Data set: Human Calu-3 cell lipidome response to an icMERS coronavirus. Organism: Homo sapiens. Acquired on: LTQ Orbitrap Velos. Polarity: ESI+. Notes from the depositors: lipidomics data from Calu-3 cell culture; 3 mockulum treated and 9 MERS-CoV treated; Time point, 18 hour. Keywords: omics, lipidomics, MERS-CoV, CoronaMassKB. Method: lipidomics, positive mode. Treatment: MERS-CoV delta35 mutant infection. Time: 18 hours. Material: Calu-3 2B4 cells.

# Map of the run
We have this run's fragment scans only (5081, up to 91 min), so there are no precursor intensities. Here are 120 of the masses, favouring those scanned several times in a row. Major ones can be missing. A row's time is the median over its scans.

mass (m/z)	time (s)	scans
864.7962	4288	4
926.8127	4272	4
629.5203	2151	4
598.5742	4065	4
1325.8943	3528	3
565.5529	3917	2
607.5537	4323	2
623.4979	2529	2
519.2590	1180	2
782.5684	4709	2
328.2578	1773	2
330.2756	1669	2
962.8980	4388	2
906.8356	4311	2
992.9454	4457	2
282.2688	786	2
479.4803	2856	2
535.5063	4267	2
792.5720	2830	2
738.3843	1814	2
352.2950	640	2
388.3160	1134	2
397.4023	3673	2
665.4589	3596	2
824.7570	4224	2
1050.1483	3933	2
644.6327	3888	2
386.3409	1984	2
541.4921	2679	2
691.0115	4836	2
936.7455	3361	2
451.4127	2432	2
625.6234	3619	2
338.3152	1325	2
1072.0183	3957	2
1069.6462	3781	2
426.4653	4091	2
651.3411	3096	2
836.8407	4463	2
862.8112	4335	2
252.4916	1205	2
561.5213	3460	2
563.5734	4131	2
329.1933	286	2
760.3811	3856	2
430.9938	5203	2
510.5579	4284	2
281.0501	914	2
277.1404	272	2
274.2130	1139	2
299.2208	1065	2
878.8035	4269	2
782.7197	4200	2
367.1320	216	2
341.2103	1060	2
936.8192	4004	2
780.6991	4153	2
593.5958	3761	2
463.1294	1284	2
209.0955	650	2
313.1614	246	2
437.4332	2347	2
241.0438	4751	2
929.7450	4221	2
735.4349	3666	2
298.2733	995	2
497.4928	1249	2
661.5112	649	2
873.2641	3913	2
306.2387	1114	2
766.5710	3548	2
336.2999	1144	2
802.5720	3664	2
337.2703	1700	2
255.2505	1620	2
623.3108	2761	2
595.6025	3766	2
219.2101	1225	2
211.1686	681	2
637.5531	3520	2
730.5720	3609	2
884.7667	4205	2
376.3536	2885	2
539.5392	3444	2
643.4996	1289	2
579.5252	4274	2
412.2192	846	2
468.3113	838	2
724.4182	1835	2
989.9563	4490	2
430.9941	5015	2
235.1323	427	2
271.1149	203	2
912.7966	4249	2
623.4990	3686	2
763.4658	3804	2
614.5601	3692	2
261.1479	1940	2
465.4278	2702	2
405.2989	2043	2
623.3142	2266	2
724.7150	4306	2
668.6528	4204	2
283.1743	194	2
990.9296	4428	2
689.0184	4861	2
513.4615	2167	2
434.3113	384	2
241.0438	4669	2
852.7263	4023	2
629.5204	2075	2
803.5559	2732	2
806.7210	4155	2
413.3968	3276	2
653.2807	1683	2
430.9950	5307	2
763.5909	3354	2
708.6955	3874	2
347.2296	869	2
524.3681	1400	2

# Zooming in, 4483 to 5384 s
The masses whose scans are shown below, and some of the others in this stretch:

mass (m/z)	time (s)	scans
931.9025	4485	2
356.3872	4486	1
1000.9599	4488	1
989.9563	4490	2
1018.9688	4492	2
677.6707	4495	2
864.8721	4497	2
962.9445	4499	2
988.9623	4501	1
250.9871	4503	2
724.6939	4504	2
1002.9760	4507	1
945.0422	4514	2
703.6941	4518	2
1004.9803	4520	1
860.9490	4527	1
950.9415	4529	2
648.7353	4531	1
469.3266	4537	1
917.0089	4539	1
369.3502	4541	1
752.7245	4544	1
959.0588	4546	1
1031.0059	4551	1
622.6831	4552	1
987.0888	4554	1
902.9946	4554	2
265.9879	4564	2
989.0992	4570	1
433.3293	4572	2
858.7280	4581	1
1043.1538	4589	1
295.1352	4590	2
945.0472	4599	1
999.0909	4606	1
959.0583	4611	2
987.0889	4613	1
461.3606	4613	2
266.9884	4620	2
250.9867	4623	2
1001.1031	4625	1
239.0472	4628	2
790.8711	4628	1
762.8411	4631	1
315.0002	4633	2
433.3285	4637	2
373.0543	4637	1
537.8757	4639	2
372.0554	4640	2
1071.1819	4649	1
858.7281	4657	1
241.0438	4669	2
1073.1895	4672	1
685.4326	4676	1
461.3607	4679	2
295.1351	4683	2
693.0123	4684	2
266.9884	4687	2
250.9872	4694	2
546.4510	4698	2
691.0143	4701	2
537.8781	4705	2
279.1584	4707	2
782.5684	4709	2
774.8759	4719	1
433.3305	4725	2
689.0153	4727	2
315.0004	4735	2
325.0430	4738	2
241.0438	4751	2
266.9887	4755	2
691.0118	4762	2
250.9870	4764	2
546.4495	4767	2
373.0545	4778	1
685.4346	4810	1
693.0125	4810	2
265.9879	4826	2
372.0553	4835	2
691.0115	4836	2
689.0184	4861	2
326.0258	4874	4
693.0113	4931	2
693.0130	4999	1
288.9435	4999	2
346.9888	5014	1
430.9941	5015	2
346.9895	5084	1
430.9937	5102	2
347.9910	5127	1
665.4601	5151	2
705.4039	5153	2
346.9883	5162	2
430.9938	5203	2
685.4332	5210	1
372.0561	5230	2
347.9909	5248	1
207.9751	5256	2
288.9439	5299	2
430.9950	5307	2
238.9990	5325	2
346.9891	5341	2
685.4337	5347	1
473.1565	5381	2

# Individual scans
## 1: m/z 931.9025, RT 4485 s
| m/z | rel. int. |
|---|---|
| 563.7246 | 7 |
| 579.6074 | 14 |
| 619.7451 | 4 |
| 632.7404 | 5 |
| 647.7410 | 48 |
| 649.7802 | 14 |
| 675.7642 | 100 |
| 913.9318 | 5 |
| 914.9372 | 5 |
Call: Tentative composition C61H119O5+. A better scan would help confirm this.

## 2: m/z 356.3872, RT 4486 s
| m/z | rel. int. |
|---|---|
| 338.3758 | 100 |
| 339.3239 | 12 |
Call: Tentative composition C23H50NO+. The call may need more than this one scan.

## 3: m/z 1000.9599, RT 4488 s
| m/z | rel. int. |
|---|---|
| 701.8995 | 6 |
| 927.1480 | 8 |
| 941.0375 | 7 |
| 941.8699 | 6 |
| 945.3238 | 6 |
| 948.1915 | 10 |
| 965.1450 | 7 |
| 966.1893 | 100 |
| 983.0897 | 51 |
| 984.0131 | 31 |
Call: Tentative composition C65H126NO5+. A better scan would help confirm this.

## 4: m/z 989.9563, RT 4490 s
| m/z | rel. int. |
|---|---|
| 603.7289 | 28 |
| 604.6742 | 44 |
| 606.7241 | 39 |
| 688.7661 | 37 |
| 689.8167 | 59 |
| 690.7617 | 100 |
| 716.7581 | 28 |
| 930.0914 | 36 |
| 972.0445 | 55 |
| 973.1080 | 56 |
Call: Tentative composition C63H125N2O5+. Another ion of the same compound would help confirm this.

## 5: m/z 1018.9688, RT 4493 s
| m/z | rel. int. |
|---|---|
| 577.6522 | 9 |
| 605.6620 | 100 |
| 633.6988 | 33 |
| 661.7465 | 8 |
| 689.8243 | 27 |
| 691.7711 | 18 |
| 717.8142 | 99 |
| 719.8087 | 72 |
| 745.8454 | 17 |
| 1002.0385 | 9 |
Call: Tentative composition C65H128NO6+.

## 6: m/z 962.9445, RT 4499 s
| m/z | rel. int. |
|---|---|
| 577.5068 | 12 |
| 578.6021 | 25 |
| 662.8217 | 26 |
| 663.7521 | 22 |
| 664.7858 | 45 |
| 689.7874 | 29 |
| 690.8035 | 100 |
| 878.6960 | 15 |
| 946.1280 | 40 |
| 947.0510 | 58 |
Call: Tentative composition C62H124NO5+. A better scan would help confirm this.

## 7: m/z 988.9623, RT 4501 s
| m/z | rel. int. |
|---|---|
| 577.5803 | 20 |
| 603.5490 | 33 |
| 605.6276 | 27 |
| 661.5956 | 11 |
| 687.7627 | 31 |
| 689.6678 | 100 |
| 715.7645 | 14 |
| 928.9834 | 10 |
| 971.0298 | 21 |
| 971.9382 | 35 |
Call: Tentative composition C64H126NO5+. A better scan would help confirm this. (p = 0.78).
Ranked candidates for C64H125NO5 [M+H]+:
CCCCCCCCC=CCCCCCCCCCCCC(=O)OCCCCCCCCCCCCC(=O)NC(CO)C(O)CCCCCCCCCCCCCCCCCCCCCCCCCC 0.04
CCCCCCCCC=CCCCCCCCCCCCC(=O)OCCCCCCCCCCCCCCCC(=O)NC(CO)C(O)CCCCCCCCCCCCCCCCCCCCCCC 0.04
CCCCCCCCCCCCCCCCCCCCCC(=O)OCCCCCCCCC=CCCCCCCCCCC(=O)NC(CO)C(O)CCCCCCCCCCCCCCCCCCC 0.04
CCCCCCCCC=CCCCCCCCCCCCC(=O)OCCCCCCCCCCCCCCC(=O)NC(CO)C(O)CCCCCCCCCCCCCCCCCCCCCCCC 0.04
CCCCCCCCC=CCCCCCCCCCCCC(=O)OCCCCCCCCCCCCCC(=O)NC(CO)C(O)CCCCCCCCCCCCCCCCCCCCCCCCC 0.03
none of these 0.81
Annotated peaks:
971.9382 C64H123O5+ (NH3 lost)

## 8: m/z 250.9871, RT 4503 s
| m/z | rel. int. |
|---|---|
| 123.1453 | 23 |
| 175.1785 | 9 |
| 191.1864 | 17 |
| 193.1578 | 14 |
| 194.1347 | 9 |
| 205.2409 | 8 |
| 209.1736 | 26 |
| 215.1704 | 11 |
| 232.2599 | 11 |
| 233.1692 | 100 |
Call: Reads as inorganic or metal-containing ion. A better scan would help confirm this. (p = 0.78)

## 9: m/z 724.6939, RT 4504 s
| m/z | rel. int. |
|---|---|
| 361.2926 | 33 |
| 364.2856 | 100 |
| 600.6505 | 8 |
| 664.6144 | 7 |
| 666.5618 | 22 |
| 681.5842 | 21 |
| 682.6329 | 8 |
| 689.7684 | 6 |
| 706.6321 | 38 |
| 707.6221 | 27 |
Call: Tentative composition C49H90NO2+. A better scan would help confirm this. Some main peaks are unassigned, so the spectrum may be mixed.

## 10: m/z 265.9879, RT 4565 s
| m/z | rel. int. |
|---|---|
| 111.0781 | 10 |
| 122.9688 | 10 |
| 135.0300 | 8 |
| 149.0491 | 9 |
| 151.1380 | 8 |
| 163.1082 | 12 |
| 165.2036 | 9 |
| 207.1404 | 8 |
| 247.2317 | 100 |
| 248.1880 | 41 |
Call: Reads as inorganic or metal-containing ion. A better scan would help confirm this. (p = 0.78)

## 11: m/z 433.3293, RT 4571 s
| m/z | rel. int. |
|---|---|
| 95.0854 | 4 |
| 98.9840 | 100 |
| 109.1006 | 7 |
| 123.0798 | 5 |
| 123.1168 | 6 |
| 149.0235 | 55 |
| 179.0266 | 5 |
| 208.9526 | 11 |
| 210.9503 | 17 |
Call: Tentative composition C27H45O4+.

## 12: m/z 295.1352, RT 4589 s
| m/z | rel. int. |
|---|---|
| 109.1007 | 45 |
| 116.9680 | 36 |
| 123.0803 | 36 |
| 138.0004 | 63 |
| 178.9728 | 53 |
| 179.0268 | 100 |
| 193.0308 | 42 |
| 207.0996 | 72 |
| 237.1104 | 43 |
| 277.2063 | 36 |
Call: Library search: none. No formula scored well. Low-mass fragments fit 123.0803 C8H11O+, 109.1007 C8H13+.

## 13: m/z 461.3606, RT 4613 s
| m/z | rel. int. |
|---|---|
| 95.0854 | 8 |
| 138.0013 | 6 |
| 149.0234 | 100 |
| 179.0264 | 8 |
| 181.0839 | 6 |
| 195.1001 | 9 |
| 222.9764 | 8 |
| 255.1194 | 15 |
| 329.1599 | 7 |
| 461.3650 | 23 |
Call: Tentative composition C29H49O4+. (p = 0.72).
Ranked candidates for C29H48O4 [M+H]+:
1-O-decyl 2-O-undecyl benzene-1,2-dicarboxylate, CCCCCCCCCCCOC(=O)c1ccccc1C(=O)OCCCCCCCCCC 0.11
2-henicosoxycarbonylbenzoic acid, CCCCCCCCCCCCCCCCCCCCCOC(=O)c1ccccc1C(=O)O 0.04
none of these 0.85
Annotated peaks:
95.0854 C7H11+
149.0234 C8H5O3+
461.3650 precursor

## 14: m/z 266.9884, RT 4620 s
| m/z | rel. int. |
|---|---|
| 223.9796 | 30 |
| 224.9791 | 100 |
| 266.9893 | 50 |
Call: Reads as inorganic or metal-containing ion. (p = 0.80)

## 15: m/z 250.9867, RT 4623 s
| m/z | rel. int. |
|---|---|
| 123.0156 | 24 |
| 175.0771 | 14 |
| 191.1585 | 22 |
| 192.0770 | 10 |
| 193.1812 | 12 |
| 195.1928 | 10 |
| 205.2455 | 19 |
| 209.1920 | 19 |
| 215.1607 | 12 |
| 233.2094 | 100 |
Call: Reads as inorganic or metal-containing ion. A better scan would help confirm this. (p = 0.78)

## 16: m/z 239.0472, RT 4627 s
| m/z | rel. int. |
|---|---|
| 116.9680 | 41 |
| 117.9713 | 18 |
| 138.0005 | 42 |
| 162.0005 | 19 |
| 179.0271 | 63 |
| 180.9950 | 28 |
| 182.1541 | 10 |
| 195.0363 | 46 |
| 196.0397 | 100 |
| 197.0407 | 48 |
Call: Reads as inorganic or metal-containing ion. A better scan would help confirm this. (p = 0.78)

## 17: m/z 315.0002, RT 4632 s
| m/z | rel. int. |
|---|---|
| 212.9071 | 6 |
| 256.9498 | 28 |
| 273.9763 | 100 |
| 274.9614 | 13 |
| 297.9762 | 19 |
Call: Reads as inorganic or metal-containing ion. (p = 0.80)

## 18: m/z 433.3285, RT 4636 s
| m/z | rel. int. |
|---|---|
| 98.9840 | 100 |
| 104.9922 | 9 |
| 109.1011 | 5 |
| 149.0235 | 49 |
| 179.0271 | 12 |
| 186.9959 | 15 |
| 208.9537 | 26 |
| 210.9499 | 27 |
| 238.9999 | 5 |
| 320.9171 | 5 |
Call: Tentative composition C27H45O4+. A better scan would help confirm this.

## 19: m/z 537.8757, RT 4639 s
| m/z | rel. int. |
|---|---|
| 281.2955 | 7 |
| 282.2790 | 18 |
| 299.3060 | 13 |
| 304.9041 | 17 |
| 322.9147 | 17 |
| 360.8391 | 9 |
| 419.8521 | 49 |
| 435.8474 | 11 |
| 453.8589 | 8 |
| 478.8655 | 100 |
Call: Reads as inorganic or metal-containing ion. (p = 0.80)

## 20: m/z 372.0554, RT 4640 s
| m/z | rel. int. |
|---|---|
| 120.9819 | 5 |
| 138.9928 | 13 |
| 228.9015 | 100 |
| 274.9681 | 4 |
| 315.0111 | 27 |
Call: Reads as inorganic or metal-containing ion. A better scan would help confirm this. (p = 0.78)

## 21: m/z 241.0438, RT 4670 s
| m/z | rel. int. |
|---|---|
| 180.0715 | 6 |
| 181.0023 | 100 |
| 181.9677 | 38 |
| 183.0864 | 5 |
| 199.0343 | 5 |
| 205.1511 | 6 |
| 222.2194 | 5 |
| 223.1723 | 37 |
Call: Reads as inorganic or metal-containing ion. A better scan would help confirm this. (p = 0.78)

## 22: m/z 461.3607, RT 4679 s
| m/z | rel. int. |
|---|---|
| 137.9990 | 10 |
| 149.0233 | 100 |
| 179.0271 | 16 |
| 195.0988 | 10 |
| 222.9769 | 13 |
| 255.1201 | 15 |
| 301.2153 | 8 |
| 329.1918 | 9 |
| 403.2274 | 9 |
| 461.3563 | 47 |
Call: Tentative composition C29H49O4+. (p = 0.72).
Ranked candidates for C29H48O4 [M+H]+:
1-O-decyl 2-O-undecyl benzene-1,2-dicarboxylate, CCCCCCCCCCCOC(=O)c1ccccc1C(=O)OCCCCCCCCCC 0.11
2-henicosoxycarbonylbenzoic acid, CCCCCCCCCCCCCCCCCCCCCOC(=O)c1ccccc1C(=O)O 0.04
none of these 0.85
Annotated peaks:
149.0233 C8H5O3+
301.2153 C20H29O2+ (C9H20O2 lost)

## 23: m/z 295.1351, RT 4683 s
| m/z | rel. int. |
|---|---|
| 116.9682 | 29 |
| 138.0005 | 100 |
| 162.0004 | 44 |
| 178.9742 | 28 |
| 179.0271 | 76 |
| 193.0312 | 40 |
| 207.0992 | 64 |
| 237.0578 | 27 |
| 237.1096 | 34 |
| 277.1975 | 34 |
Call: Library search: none. No formula scored well.

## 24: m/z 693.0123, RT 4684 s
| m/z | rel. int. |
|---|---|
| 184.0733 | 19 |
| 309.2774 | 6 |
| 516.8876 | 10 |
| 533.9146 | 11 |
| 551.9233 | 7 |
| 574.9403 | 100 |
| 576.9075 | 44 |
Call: Reads as inorganic or metal-containing ion. (p = 0.80)

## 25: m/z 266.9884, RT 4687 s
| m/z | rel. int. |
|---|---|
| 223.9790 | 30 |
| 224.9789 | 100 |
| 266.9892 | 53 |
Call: Reads as inorganic or metal-containing ion. (p = 0.80)

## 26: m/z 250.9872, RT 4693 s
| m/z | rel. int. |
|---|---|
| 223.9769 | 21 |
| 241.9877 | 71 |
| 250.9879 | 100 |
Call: Reads as inorganic or metal-containing ion. (p = 0.80)

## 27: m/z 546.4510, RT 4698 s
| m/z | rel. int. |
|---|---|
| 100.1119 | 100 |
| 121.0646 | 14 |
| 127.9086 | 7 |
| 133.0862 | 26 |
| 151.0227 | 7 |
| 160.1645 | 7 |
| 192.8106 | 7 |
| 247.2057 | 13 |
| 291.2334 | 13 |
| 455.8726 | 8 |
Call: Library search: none. Ranked ion formulas (unconfirmed): C34H60NO4+ 0.49. Low-mass fragments fit 133.0862 C6H13O3+, 100.1119 C6H14N+. Possible markers: 133.0862 (polyethylene glycol unit).

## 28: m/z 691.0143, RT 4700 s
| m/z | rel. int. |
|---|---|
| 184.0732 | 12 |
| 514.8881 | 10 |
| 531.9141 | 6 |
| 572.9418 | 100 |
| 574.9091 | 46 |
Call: Reads as inorganic or metal-containing ion. (p = 0.80)

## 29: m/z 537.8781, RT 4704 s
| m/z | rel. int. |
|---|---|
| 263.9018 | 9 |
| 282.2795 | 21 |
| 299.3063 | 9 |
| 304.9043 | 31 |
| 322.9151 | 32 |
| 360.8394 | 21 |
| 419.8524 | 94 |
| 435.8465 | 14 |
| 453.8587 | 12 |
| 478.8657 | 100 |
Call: Reads as inorganic or metal-containing ion. (p = 0.80)

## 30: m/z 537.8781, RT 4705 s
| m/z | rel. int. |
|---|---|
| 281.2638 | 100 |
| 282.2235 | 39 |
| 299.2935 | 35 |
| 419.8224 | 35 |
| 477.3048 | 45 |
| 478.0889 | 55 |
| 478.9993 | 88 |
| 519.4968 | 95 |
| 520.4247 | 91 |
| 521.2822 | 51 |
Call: Reads as inorganic or metal-containing ion. A better scan would help confirm this. (p = 0.78)

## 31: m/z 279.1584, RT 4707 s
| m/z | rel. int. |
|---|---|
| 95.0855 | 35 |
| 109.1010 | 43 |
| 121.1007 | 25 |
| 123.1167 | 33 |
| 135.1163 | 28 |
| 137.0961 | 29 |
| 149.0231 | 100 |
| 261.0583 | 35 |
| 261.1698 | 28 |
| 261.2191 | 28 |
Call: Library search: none. Ranked ion formulas (unconfirmed): C16H23O4+ 0.42. Low-mass fragments fit 137.0961 C9H13O+, 135.1163 C10H15+, 123.1167 C9H15+, 121.1007 C9H13+, 109.1010 C8H13+, 95.0855 C7H11+.

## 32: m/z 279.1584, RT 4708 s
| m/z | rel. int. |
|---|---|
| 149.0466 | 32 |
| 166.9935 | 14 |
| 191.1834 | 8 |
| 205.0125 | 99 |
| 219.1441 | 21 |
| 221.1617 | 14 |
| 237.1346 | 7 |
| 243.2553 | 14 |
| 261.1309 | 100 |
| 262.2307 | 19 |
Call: Ion formula C16H23O4+; adduct and structure open. A better scan would help confirm this. Some main peaks are unassigned, so the spectrum may be mixed.

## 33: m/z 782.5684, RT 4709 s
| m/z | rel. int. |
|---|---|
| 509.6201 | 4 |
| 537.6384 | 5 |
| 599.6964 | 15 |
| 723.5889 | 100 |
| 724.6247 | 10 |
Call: Tentative composition C44H81NO8P+. A better scan would help confirm this. Some main peaks are unassigned, so the spectrum may be mixed.

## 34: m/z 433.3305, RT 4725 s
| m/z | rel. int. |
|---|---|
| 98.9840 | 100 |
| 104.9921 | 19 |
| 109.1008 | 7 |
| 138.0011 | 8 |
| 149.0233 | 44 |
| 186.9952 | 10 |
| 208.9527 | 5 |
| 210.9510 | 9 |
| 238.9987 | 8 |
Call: Tentative composition C27H45O4+. A better scan would help confirm this. Some main peaks are unassigned, so the spectrum may be mixed.

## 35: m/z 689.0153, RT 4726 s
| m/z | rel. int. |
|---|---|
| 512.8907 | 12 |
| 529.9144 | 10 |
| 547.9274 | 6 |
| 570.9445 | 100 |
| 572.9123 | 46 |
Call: Reads as inorganic or metal-containing ion. (p = 0.80)

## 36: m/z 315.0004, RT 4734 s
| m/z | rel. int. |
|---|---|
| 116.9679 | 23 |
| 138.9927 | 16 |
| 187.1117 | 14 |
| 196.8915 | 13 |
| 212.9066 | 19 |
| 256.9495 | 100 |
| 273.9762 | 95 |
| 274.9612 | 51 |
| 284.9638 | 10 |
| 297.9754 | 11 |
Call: Reads as inorganic or metal-containing ion. (p = 0.80)

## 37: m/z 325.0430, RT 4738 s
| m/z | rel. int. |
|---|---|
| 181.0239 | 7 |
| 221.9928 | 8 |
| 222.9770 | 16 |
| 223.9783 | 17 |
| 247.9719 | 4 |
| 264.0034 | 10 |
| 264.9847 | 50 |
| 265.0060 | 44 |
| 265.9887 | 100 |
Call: Likely calcium adduct ion: CaC16H15NO2S+. (p = 0.63)

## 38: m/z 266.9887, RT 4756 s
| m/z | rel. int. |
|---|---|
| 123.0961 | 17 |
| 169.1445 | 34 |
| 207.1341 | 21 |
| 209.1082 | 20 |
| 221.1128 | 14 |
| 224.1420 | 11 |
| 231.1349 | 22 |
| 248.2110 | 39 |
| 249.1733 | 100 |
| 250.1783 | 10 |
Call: Reads as inorganic or metal-containing ion. A better scan would help confirm this. (p = 0.78)

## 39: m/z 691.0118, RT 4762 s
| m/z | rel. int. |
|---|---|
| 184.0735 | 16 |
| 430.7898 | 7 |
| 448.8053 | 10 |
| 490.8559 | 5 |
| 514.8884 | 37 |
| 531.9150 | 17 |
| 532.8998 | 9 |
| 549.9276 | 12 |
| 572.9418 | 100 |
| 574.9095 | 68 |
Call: Reads as inorganic or metal-containing ion. (p = 0.80)

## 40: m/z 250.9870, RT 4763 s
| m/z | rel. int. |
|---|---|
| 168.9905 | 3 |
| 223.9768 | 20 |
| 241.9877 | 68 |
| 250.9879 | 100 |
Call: Reads as inorganic or metal-containing ion. (p = 0.80)

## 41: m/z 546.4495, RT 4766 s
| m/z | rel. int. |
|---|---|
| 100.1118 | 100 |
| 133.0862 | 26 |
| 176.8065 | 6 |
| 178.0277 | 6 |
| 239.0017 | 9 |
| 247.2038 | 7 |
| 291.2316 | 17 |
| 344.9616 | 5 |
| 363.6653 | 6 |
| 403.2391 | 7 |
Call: Tentative composition C34H60NO4+. A better scan would help confirm this. (p = 0.79).
Annotated peaks:
100.1118 C6H14N+
291.2316 C19H31O2+

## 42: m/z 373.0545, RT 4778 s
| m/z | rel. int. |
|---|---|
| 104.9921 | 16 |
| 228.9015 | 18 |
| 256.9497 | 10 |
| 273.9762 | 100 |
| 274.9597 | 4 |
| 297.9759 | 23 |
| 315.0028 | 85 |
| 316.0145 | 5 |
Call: Reads as inorganic or metal-containing ion. (p = 0.80)

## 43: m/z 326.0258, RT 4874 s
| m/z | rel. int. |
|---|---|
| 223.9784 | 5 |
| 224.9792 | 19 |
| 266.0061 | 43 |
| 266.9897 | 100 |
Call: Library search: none. Ranked ion formulas (unconfirmed): C14H7F3NO5+ 0.32. Losses from the precursor: C2H4O2 to 266.0061.

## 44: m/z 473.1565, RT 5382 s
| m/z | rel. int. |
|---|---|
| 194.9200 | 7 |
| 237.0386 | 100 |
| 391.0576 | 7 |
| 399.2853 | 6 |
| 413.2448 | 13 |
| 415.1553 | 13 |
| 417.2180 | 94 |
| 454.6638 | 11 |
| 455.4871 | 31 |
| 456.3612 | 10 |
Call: Tentative composition C23H26ClN4O5+.

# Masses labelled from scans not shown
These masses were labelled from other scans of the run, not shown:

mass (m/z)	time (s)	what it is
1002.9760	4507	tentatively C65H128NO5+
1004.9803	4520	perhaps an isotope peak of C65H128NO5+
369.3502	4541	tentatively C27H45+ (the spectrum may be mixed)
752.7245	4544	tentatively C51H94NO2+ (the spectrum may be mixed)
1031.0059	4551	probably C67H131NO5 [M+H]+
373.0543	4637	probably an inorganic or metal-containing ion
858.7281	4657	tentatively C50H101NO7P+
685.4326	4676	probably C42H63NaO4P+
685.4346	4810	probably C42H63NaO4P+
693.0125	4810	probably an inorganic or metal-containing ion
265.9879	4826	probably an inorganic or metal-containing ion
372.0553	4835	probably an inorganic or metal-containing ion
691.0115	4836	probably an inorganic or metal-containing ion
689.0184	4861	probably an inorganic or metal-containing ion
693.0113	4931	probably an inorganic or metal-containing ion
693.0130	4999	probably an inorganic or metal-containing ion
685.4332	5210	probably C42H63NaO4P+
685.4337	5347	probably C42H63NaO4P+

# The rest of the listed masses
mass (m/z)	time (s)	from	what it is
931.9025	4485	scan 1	tentatively C61H119O5+
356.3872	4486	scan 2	tentatively C23H50NO+
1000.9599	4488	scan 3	tentatively C65H126NO5+
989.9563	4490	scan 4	tentatively C63H125N2O5+
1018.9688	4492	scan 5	tentatively C65H128NO6+
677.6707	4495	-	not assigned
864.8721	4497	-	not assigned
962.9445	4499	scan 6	tentatively C62H124NO5+
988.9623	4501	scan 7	tentatively C64H126NO5+
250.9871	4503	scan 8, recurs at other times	probably an inorganic or metal-containing ion (perhaps background, or a peak's tail)
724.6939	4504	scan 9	tentatively C49H90NO2+ (the spectrum may be mixed)
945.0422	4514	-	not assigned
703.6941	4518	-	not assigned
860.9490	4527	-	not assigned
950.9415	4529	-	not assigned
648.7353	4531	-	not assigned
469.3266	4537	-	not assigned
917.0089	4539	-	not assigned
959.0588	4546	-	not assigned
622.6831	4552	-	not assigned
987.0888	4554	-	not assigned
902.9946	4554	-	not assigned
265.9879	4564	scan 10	probably an inorganic or metal-containing ion
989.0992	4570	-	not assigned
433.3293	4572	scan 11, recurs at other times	tentatively C27H45O4+ (perhaps background, or a peak's tail)
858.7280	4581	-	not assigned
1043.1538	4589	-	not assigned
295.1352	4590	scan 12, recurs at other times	not assigned (perhaps background, or a peak's tail)
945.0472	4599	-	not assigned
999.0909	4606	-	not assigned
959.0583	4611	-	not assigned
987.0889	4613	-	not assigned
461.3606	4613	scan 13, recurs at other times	tentatively C29H49O4+ (perhaps background, or a peak's tail)
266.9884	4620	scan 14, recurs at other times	probably an inorganic or metal-containing ion (perhaps background, or a peak's tail)
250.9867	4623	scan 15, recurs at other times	probably an inorganic or metal-containing ion (perhaps background, or a peak's tail)
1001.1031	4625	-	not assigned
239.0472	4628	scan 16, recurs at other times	probably an inorganic or metal-containing ion (perhaps background, or a peak's tail)
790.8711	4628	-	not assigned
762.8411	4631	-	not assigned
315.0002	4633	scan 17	probably an inorganic or metal-containing ion
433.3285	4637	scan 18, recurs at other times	tentatively C27H45O4+ (perhaps background, or a peak's tail)
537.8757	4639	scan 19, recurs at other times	probably an inorganic or metal-containing ion (perhaps background, or a peak's tail)
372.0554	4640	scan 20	probably an inorganic or metal-containing ion
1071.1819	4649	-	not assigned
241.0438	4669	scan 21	probably an inorganic or metal-containing ion
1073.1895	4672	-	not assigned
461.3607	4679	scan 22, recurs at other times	tentatively C29H49O4+ (perhaps background, or a peak's tail)
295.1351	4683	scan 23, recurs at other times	not assigned (perhaps background, or a peak's tail)
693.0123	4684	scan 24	probably an inorganic or metal-containing ion
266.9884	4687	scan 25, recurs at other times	probably an inorganic or metal-containing ion (perhaps background, or a peak's tail)
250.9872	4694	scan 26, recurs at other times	probably an inorganic or metal-containing ion (perhaps background, or a peak's tail)
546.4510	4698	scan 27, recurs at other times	not assigned (perhaps background, or a peak's tail)
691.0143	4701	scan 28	probably an inorganic or metal-containing ion
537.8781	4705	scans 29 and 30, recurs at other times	probably an inorganic or metal-containing ion (perhaps background, or a peak's tail)
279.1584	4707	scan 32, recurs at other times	probably C16H23O4+ (the spectrum may be mixed) (perhaps background, or a peak's tail)
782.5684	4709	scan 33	tentatively C44H81NO8P+ (the spectrum may be mixed)
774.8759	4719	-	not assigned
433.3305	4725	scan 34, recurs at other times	tentatively C27H45O4+ (the spectrum may be mixed) (perhaps background, or a peak's tail)
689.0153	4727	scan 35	probably an inorganic or metal-containing ion
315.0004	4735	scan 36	probably an inorganic or metal-containing ion
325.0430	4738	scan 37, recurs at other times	probably a calcium adduct ion (perhaps background, or a peak's tail)
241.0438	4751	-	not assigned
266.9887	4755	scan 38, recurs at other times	probably an inorganic or metal-containing ion (perhaps background, or a peak's tail)
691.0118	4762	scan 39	probably an inorganic or metal-containing ion
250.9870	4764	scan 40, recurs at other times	probably an inorganic or metal-containing ion (perhaps background, or a peak's tail)
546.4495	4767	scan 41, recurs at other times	tentatively C34H60NO4+ (perhaps background, or a peak's tail)
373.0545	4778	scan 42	probably an inorganic or metal-containing ion
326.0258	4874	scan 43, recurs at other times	not assigned (perhaps background, or a peak's tail)
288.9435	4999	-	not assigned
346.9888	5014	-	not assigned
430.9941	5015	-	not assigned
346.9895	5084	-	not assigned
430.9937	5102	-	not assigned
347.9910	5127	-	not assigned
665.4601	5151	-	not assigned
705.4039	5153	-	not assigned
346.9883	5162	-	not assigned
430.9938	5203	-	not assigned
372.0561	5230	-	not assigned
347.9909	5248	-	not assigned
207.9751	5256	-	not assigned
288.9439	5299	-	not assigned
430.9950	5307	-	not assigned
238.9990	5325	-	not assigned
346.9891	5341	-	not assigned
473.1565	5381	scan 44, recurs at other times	tentatively C23H26ClN4O5+ (perhaps background, or a peak's tail)